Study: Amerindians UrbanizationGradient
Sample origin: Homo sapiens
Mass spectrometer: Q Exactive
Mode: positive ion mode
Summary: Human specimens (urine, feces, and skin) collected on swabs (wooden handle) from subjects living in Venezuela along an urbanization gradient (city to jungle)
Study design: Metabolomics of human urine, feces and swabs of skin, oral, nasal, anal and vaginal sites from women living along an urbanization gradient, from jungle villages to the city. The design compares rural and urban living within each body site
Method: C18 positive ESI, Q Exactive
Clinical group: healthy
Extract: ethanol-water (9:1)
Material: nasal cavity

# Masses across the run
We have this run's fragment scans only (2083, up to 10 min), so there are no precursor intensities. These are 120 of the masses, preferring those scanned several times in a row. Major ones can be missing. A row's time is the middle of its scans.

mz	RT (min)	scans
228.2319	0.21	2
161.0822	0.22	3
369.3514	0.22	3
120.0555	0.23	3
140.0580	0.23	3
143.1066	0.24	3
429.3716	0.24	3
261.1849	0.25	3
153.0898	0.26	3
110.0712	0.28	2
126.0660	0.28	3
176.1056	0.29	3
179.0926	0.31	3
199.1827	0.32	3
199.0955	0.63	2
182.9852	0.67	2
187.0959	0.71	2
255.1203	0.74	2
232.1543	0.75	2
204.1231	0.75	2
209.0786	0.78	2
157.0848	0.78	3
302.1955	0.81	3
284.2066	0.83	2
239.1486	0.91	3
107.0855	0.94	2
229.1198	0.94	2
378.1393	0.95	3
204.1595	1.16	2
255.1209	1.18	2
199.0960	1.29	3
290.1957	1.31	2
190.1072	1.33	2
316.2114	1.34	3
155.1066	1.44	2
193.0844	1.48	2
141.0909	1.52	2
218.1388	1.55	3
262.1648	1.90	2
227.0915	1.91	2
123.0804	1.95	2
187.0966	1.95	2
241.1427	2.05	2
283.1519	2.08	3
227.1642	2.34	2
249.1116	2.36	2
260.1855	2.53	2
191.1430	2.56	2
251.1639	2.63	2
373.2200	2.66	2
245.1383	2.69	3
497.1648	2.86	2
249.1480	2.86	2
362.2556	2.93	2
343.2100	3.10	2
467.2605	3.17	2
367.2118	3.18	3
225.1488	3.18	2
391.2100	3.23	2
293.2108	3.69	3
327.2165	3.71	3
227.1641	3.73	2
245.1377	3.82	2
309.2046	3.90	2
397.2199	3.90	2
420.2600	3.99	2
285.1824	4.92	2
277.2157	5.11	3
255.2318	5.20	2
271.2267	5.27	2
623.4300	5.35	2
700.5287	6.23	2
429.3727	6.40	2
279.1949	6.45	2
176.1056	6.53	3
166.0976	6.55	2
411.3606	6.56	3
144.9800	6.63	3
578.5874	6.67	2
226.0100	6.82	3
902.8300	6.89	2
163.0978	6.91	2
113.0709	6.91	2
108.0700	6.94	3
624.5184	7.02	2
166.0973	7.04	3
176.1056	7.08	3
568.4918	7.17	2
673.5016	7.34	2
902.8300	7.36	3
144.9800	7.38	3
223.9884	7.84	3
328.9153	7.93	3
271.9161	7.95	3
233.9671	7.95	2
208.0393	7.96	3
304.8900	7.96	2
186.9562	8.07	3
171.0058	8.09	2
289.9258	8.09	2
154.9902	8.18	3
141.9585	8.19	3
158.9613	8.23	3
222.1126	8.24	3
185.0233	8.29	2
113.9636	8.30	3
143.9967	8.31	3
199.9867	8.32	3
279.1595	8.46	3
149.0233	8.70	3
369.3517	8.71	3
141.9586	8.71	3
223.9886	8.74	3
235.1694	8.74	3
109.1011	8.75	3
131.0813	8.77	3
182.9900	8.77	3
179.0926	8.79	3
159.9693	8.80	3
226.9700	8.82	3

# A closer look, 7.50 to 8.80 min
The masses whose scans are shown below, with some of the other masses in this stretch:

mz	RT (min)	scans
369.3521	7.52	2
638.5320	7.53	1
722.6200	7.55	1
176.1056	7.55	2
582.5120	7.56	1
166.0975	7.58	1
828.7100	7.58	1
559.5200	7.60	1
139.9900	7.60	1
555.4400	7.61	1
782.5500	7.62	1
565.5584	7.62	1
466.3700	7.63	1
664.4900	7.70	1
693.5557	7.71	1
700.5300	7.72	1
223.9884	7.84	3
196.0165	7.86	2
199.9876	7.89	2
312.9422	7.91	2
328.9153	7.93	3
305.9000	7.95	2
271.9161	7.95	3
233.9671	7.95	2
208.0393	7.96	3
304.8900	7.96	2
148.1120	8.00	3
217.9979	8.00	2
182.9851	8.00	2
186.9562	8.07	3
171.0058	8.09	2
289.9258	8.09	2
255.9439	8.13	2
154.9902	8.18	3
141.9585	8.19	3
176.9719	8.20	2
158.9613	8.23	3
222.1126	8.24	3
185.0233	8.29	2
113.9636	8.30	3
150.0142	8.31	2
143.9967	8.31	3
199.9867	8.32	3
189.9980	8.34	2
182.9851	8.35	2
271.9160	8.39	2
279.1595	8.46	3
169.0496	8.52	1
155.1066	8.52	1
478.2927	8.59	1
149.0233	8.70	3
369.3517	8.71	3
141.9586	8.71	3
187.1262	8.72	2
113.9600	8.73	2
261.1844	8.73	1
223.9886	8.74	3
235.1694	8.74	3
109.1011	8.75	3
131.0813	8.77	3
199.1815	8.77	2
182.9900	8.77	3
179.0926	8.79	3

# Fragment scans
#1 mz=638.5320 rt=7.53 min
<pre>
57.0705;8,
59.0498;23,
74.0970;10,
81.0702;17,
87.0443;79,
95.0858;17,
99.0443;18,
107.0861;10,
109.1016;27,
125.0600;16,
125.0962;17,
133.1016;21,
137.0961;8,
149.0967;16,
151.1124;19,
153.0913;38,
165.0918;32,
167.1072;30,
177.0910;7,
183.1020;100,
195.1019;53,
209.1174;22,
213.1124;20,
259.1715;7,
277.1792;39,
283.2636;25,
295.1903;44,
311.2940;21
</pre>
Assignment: Small ions: 165.0918 C10H13O2+, 151.1124 C10H15O+, 149.0967 C10H13O+, 125.0600 C7H9O2+, 109.1016 C8H13+, 107.0861 C8H11+, 99.0443 C5H7O2+, 95.0858 C7H11+, 87.0443 C4H7O2+, 81.0702 C6H9+, 74.0970 C4H12N+, 59.0498 C3H7O+, 57.0705 C4H9+. Tentative formulas, best first: C38H72NO6+, score 0.33. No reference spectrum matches.

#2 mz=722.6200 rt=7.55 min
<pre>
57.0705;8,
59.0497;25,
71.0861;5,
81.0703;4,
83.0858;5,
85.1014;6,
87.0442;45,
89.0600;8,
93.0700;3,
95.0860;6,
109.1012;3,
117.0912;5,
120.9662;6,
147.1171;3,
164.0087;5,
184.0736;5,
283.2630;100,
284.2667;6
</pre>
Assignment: Small ions: 117.0912 C6H13O2+, 95.0860 C7H11+, 89.0600 C4H9O2+, 87.0442 C4H7O2+, 85.1014 C6H13+, 71.0861 C5H11+, 59.0497 C3H7O+, 57.0705 C4H9+. Tentative formulas, best first: C46H80N3O3+, score 0.19. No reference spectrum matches.

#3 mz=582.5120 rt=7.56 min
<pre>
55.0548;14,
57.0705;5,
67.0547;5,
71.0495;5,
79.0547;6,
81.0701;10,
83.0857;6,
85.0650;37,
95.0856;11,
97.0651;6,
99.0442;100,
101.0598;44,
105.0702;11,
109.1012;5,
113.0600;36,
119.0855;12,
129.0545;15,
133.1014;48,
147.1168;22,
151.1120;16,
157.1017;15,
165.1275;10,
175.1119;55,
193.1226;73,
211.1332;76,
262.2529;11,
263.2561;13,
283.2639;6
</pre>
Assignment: Small ions: 157.1017 C12H13+, 151.1120 C10H15O+, 147.1168 C11H15+, 119.0855 C9H11+, 113.0600 C6H9O2+, 105.0702 C8H9+, 101.0598 C5H9O2+, 99.0442 C5H7O2+, 97.0651 C6H9O+, 95.0856 C7H11+, 85.0650 C5H9O+, 83.0857 C6H11+, 81.0701 C6H9+, 79.0547 C6H7+, 57.0705 C4H9+, 55.0548 C4H7+. Tentative formulas, best first: C35H68NO5+, score 0.43. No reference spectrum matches.

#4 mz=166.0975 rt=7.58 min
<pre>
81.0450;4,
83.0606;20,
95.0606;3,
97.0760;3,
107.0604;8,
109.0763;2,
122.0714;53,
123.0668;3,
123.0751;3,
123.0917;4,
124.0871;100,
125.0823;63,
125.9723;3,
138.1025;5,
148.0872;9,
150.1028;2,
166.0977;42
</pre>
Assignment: C8H12N3O+; most likely C8H11N3O as [M+H]+. No structure assigned.
Annotated peaks: 166.0977 C8H12N3O+ (precursor); 148.0872 C8H10N3+ (loss of H2O); 138.1025 C7H12N3+ (loss of CO); 124.0871 C6H10N3+ (loss of C2H2O); 122.0714 C6H8N3+ (loss of C2H4O); 107.0604 C6H7N2+ (loss of C2H5NO); 83.0606 C4H7N2+ (loss of C4H5NO)
Possible structures for C8H11N3O [M+H]+ (probability): N-[(2-methylpyrimidin-4-yl)methyl]acetamide, CC(=O)NCc1ccnc(C)n1 (0.05); CC(=O)Cc1cnc(C)nc1N (in silico) (0.05); Cc1ncc(CCC=O)c(N)n1 (in silico) (0.03); not listed (0.87)

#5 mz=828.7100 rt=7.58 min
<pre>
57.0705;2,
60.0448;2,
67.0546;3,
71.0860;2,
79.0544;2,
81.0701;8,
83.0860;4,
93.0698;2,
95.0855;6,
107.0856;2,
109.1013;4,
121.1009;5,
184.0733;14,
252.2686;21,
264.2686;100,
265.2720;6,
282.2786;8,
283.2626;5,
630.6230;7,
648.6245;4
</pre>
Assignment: Best ion formula, uncertain: C51H96NaO6+. What was isolated is the M+1 isotope of that ion.

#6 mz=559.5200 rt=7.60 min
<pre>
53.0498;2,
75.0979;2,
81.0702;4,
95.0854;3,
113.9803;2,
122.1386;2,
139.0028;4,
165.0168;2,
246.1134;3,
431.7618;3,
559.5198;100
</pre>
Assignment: Best ion formula, uncertain: C34H68N2NaO2+. Another ion of the same compound would help confirm this.

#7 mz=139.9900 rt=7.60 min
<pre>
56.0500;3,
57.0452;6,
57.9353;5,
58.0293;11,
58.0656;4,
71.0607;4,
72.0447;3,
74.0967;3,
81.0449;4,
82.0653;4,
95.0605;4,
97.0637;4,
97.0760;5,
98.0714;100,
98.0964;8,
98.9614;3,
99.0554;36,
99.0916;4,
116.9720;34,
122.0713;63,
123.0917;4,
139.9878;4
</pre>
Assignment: Likely inorganic or metal-containing ion. This scan alone may not settle the call.

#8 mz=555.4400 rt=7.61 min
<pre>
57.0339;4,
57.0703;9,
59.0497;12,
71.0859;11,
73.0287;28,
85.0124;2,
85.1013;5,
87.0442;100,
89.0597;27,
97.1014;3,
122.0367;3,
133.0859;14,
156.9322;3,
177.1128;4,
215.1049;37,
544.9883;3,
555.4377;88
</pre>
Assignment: Small ions: 89.0597 C4H9O2+, 87.0442 C4H7O2+, 85.1013 C6H13+, 73.0287 C3H5O2+, 71.0859 C5H11+, 59.0497 C3H7O+, 57.0703 C4H9+. Often a marker: 89.0597 (polyethylene glycol unit); isomers are possible. No formula scored well. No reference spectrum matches.

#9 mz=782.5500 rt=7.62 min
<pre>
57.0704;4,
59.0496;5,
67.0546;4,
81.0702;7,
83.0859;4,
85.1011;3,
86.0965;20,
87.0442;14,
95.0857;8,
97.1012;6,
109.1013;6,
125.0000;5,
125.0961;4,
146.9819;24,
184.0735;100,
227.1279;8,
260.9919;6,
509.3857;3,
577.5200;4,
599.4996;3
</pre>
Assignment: Small ions: 109.1013 C8H13+, 97.1012 C7H13+, 95.0857 C7H11+, 87.0442 C4H7O2+, 86.0965 C5H12N+, 81.0702 C6H9+. No formula scored well. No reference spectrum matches.

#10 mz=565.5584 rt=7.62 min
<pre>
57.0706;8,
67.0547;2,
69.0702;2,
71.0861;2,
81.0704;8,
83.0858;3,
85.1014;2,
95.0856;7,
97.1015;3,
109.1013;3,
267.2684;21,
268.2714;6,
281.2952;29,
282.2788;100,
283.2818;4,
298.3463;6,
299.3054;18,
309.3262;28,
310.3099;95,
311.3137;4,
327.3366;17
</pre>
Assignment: Small ions: 95.0856 C7H11+, 81.0704 C6H9+, 57.0706 C4H9+. No formula scored well. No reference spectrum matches.

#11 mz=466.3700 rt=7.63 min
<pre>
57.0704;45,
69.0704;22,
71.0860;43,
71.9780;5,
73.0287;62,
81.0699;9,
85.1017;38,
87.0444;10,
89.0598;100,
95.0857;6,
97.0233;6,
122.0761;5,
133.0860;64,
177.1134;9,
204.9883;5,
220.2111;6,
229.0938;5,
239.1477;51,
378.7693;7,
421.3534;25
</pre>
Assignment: Small ions: 95.0857 C7H11+, 89.0598 C4H9O2+, 87.0444 C4H7O2+, 85.1017 C6H13+, 81.0699 C6H9+, 73.0287 C3H5O2+, 71.0860 C5H11+, 69.0704 C5H9+, 57.0704 C4H9+. Often a marker: 89.0598 (polyethylene glycol unit); isomers are possible. No formula scored well. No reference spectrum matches.

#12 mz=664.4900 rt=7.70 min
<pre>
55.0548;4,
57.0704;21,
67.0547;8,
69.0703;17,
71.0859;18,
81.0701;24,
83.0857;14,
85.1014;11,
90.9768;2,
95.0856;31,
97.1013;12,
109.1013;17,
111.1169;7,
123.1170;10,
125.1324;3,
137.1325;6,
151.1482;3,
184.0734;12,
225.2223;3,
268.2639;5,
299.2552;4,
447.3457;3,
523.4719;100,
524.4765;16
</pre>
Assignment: Composition C35H71NO8P+; not identified further.
Annotated peaks: 523.4719 C33H63O4+; 268.2639 C17H34NO+; 184.0734 C5H15NO4P+; 137.1325 C10H17+; 123.1170 C9H15+; 111.1169 C8H15+; 109.1013 C8H13+; 97.1013 C7H13+; 95.0856 C7H11+; 85.1014 C6H13+; 83.0857 C6H11+; 81.0701 C6H9+; 71.0859 C5H11+; 69.0703 C5H9+; 67.0547 C5H7+; 57.0704 C4H9+; 55.0548 C4H7+

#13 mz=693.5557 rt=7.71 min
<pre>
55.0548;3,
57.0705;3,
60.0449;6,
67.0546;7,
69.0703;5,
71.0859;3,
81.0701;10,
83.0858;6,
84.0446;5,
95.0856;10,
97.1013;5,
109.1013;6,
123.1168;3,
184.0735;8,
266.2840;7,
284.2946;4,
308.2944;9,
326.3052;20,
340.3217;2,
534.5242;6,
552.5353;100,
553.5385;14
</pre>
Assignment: Composition C37H78N2O7P+; not identified further.
Annotated peaks: 552.5353 C35H70NO3+; 534.5242 C35H68NO2+; 326.3052 C20H40NO2+; 308.2944 C20H38NO+; 284.2946 C18H38NO+; 266.2840 C18H36N+; 184.0735 C5H15NO4P+; 109.1013 C8H13+; 97.1013 C7H13+; 95.0856 C7H11+; 84.0446 C4H6NO+; 83.0858 C6H11+; 81.0701 C6H9+; 69.0703 C5H9+; 67.0546 C5H7+; 60.0449 C2H6NO+

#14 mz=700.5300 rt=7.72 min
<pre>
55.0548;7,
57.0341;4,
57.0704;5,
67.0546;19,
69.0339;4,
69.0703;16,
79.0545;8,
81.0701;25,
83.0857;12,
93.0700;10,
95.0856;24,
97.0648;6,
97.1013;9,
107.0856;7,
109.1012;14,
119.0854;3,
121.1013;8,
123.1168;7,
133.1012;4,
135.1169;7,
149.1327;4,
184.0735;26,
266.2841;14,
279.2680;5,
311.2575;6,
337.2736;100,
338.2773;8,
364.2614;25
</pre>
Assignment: Composition C39H75NO7P+; not identified further.
Annotated peaks: 364.2614 C18H39NO4P+; 337.2736 C21H37O3+; 311.2575 C19H35O3+; 279.2680 C19H35O+; 266.2841 C18H36N+; 184.0735 C5H15NO4P+; 135.1169 C10H15+; 123.1168 C9H15+; 109.1012 C8H13+; 107.0856 C8H11+; 97.1013 C7H13+; 97.0648 C6H9O+; 95.0856 C7H11+; 93.0700 C7H9+; 83.0857 C6H11+; 81.0701 C6H9+; 79.0545 C6H7+; 69.0703 C5H9+; 67.0546 C5H7+; 57.0704 C4H9+; 57.0341 C3H5O+; 55.0548 C4H7+

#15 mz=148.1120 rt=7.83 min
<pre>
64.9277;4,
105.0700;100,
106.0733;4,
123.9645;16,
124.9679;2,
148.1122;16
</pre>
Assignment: Composition C10H14N+; not identified further.
Annotated peaks: 148.1122 C10H14N+ (precursor); 105.0700 C8H9+ (loss of C2H5N)

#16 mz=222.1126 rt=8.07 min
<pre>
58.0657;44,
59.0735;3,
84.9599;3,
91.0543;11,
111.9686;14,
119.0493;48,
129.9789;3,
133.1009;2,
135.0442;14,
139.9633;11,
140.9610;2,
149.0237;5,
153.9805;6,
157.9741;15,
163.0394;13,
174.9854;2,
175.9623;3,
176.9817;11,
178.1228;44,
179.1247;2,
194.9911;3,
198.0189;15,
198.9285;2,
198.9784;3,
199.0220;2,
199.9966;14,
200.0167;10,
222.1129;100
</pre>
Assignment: Composition C12H16NO3+; not identified further.
Annotated peaks: 222.1129 C12H16NO3+ (precursor); 178.1228 C11H16NO+ (loss of CO2); 163.0394 C9H7O3+ (loss of C3H9N); 149.0237 C8H5O3+ (loss of C4H11N); 135.0442 C8H7O2+ (loss of C4H9NO); 119.0493 C8H7O+; 91.0543 C7H7+; 58.0657 C3H8N+
Possible structures for C12H16NO3 [M]+ (probability): C[N+](C)(C)CC(=O)c1ccc(C(=O)O)cc1 (in silico) (0.10); C[N+](C)(C)C(C(=O)O)C(=O)c1ccccc1 (in silico) (0.10); not listed (0.80)

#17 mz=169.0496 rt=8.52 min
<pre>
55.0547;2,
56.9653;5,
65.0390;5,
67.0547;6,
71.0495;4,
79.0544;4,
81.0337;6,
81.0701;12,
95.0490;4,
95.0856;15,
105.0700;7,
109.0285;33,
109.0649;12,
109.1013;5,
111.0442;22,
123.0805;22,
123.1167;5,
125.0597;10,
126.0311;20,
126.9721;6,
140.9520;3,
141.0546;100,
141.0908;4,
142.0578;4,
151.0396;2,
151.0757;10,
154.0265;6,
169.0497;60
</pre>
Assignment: C8H9O4+; most likely C8H8O4 as [M+H]+. No structure assigned.
Annotated peaks: 169.0497 C8H9O4+ (precursor); 141.0546 C7H9O3+ (loss of CO); 126.0311 C6H6O3+•; 125.0597 C7H9O2+ (loss of CO2); 111.0442 C6H7O2+ (loss of C2H2O2); 109.0285 C6H5O2+ (loss of C2H4O2); 81.0701 C6H9+ (loss of C2O4); 81.0337 C5H5O+ (loss of C3H4O3); 79.0544 C6H7+ (loss of C2H2O4); 67.0547 C5H7+; 65.0390 C5H5+
Possible structures for C8H8O4 [M+H]+ (probability): 2,6-Dimethoxyquinone, COC1=CC(=O)C=C(OC)C1=O (0.18); 2,5-Dimethoxy-1,4-benzoquinone, COC1=CC(=O)C(OC)=CC1=O (0.14); 4,5-dimethoxycyclohexa-3,5-diene-1,2-dione, COC1=CC(=O)C(=O)C=C1OC (0.05); 3,5-dimethoxycyclohexa-3,5-diene-1,2-dione, COC1=CC(=O)C(=O)C(OC)=C1 (0.04); not listed (0.59)

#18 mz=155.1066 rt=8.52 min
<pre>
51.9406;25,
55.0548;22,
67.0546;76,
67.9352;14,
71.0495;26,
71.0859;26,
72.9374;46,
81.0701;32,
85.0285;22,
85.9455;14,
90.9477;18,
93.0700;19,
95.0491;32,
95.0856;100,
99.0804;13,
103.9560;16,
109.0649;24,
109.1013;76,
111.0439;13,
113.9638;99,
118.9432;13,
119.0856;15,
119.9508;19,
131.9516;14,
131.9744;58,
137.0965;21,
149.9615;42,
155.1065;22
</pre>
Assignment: Composition C9H15O2+; not identified further.
Annotated peaks: 155.1065 C9H15O2+ (precursor); 137.0965 C9H13O+ (loss of H2O); 119.0856 C9H11+ (loss of 2 H2O); 111.0439 C6H7O2+ (loss of C3H8); 109.1013 C8H13+ (loss of CH2O2); 109.0649 C7H9O+ (loss of C2H6O); 99.0804 C6H11O+ (loss of C3H4O); 95.0856 C7H11+ (loss of C2H4O2); 95.0491 C6H7O+ (loss of C3H8O); 93.0700 C7H9+ (loss of C2H6O2); 85.0285 C4H5O2+ (loss of C5H10); 81.0701 C6H9+ (loss of C3H6O2); 71.0859 C5H11+ (loss of C4H4O2); 71.0495 C4H7O+ (loss of C5H8O); 67.0546 C5H7+ (loss of C4H8O2); 55.0548 C4H7+
Possible structures (probability): 5-pentyl-3H-furan-2-one, CCCCCC1=CCC(=O)O1 as [M+H]+ (0.05); 4-oxononanoic acid, CCCCCC(=O)CCC(=O)O as [M+H-H2O]+ (0.05); not listed (0.90)

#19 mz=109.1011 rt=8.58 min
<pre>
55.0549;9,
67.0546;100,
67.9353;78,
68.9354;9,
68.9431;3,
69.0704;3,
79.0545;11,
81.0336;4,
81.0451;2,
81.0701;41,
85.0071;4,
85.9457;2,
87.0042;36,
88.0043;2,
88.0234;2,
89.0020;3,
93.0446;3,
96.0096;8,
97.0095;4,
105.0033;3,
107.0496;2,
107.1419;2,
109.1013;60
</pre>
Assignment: Composition C8H13+; not identified further.
Annotated peaks: 109.1013 C8H13+ (precursor); 81.0701 C6H9+ (loss of C2H4); 79.0545 C6H7+ (loss of C2H6); 67.0546 C5H7+ (loss of C3H6); 55.0549 C4H7+ (loss of C4H6)
Possible structures for C8H12 [M+H]+ (probability): 4-Vinylcyclohexene, C=CC1CC=CCC1 (0.06); 1,3-Octadiene, C1=CCCCCC=C1 (0.04); not listed (0.90)

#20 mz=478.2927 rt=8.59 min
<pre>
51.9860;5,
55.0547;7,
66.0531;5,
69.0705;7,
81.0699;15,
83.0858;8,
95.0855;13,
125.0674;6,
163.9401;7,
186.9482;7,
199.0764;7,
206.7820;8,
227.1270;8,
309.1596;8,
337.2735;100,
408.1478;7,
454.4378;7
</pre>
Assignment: lysophosphatidylethanolamine; LPE 18:2; C23H44NO7P; [M+H]+.
Annotated peaks: 337.2735 C21H37O3+; 227.1270 C12H19O4+; 199.0764 C13H11O2+; 95.0855 C7H11+; 83.0858 C6H11+; 81.0699 C6H9+; 69.0705 C5H9+; 55.0547 C4H7+

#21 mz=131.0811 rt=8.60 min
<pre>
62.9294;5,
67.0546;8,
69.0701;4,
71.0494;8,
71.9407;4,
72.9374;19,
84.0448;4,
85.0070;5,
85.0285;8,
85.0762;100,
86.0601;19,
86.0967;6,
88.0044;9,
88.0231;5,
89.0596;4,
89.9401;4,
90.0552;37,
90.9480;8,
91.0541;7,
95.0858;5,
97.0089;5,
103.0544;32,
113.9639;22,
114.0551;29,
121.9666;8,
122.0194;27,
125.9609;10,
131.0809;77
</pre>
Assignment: Composition C5H11N2O2+; not identified further.
Annotated peaks: 131.0809 C5H11N2O2+ (precursor); 114.0551 C5H8NO2+ (loss of NH3); 90.0552 C3H8NO2+ (loss of C2H3N); 89.0596 C4H9O2+ (loss of CH2N2); 86.0601 C4H8NO+ (loss of CH3NO); 85.0762 C4H9N2+ (loss of CH2O2); 85.0285 C4H5O2+ (loss of CH6N2); 84.0448 C4H6NO+ (loss of CH5NO); 71.0494 C4H7O+ (loss of CH4N2O)

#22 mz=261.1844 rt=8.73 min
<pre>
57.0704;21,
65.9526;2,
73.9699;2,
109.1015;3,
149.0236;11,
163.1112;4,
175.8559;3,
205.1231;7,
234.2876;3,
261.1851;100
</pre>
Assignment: Composition C17H25O2+; not identified further.
Annotated peaks: 261.1851 C17H25O2+ (precursor); 205.1231 C13H17O2+ (loss of C4H8); 163.1112 C11H15O+ (loss of C6H10O); 109.1015 C8H13+; 57.0704 C4H9+
Possible structures for C17H24O2 [M+H]+ (probability): 1-(3,5-ditert-butyl-4-hydroxyphenyl)prop-2-en-1-one, C=CC(=O)c1cc(C(C)(C)C)c(O)c(C(C)(C)C)c1 (0.06); 6,8-ditert-butyl-3,4-dihydrochromen-2-one, CC(C)(C)c1cc2c(c(C(C)(C)C)c1)OC(=O)CC2 (0.03); CC(=O)c1cc(C(C)(C)C)c(C=O)c(C(C)(C)C)c1 (in silico) (0.03); not listed (0.88)

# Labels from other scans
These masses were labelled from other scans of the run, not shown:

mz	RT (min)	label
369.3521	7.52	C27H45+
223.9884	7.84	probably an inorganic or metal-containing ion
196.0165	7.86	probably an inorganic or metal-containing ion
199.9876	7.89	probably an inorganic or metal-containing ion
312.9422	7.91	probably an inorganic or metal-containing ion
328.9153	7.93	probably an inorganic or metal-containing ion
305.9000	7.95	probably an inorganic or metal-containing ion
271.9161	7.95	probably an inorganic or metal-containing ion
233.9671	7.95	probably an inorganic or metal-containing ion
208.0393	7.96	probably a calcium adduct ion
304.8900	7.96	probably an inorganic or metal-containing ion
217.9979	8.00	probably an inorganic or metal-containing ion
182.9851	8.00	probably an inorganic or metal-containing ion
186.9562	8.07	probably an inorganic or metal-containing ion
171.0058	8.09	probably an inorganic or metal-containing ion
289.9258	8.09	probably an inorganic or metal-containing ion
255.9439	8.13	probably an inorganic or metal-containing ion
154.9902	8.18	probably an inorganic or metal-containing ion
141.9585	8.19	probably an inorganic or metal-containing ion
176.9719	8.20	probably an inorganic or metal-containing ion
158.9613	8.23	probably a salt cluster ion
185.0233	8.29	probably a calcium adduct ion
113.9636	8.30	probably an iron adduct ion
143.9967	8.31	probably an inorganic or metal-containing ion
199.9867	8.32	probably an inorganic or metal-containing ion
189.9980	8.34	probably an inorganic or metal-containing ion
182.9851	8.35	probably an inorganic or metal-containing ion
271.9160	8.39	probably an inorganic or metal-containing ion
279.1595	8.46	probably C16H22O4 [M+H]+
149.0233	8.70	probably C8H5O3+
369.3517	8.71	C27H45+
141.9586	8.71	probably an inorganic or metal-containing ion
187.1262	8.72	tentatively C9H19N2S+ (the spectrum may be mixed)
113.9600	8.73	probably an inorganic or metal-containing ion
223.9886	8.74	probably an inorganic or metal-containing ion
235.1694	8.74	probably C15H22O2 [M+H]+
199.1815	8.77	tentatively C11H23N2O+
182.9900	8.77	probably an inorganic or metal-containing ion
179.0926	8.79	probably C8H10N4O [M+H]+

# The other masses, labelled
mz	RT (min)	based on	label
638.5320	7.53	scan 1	unlabelled
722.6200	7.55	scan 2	unlabelled
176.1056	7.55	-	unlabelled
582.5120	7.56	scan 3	unlabelled
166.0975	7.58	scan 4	probably C8H11N3O [M+H]+
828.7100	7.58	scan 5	perhaps an isotope peak of C51H96NaO6+
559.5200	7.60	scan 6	tentatively C34H68N2NaO2+
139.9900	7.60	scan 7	probably an inorganic or metal-containing ion
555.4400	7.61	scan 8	unlabelled
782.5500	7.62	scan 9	unlabelled
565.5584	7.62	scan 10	unlabelled
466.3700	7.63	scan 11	unlabelled
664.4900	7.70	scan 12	C35H71NO8P+
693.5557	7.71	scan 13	C37H78N2O7P+
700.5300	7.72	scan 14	C39H75NO7P+
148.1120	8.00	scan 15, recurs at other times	C10H14N+ (perhaps background, or a peak's tail)
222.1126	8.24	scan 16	C12H16NO3+
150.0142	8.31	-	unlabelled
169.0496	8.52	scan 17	probably C8H8O4 [M+H]+
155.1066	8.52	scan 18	C9H15O2+
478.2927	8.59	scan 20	LPE 18:2, C23H44NO7P [M+H]+
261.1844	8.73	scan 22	C17H25O2+
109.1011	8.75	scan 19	C8H13+
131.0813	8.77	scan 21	C5H11N2O2+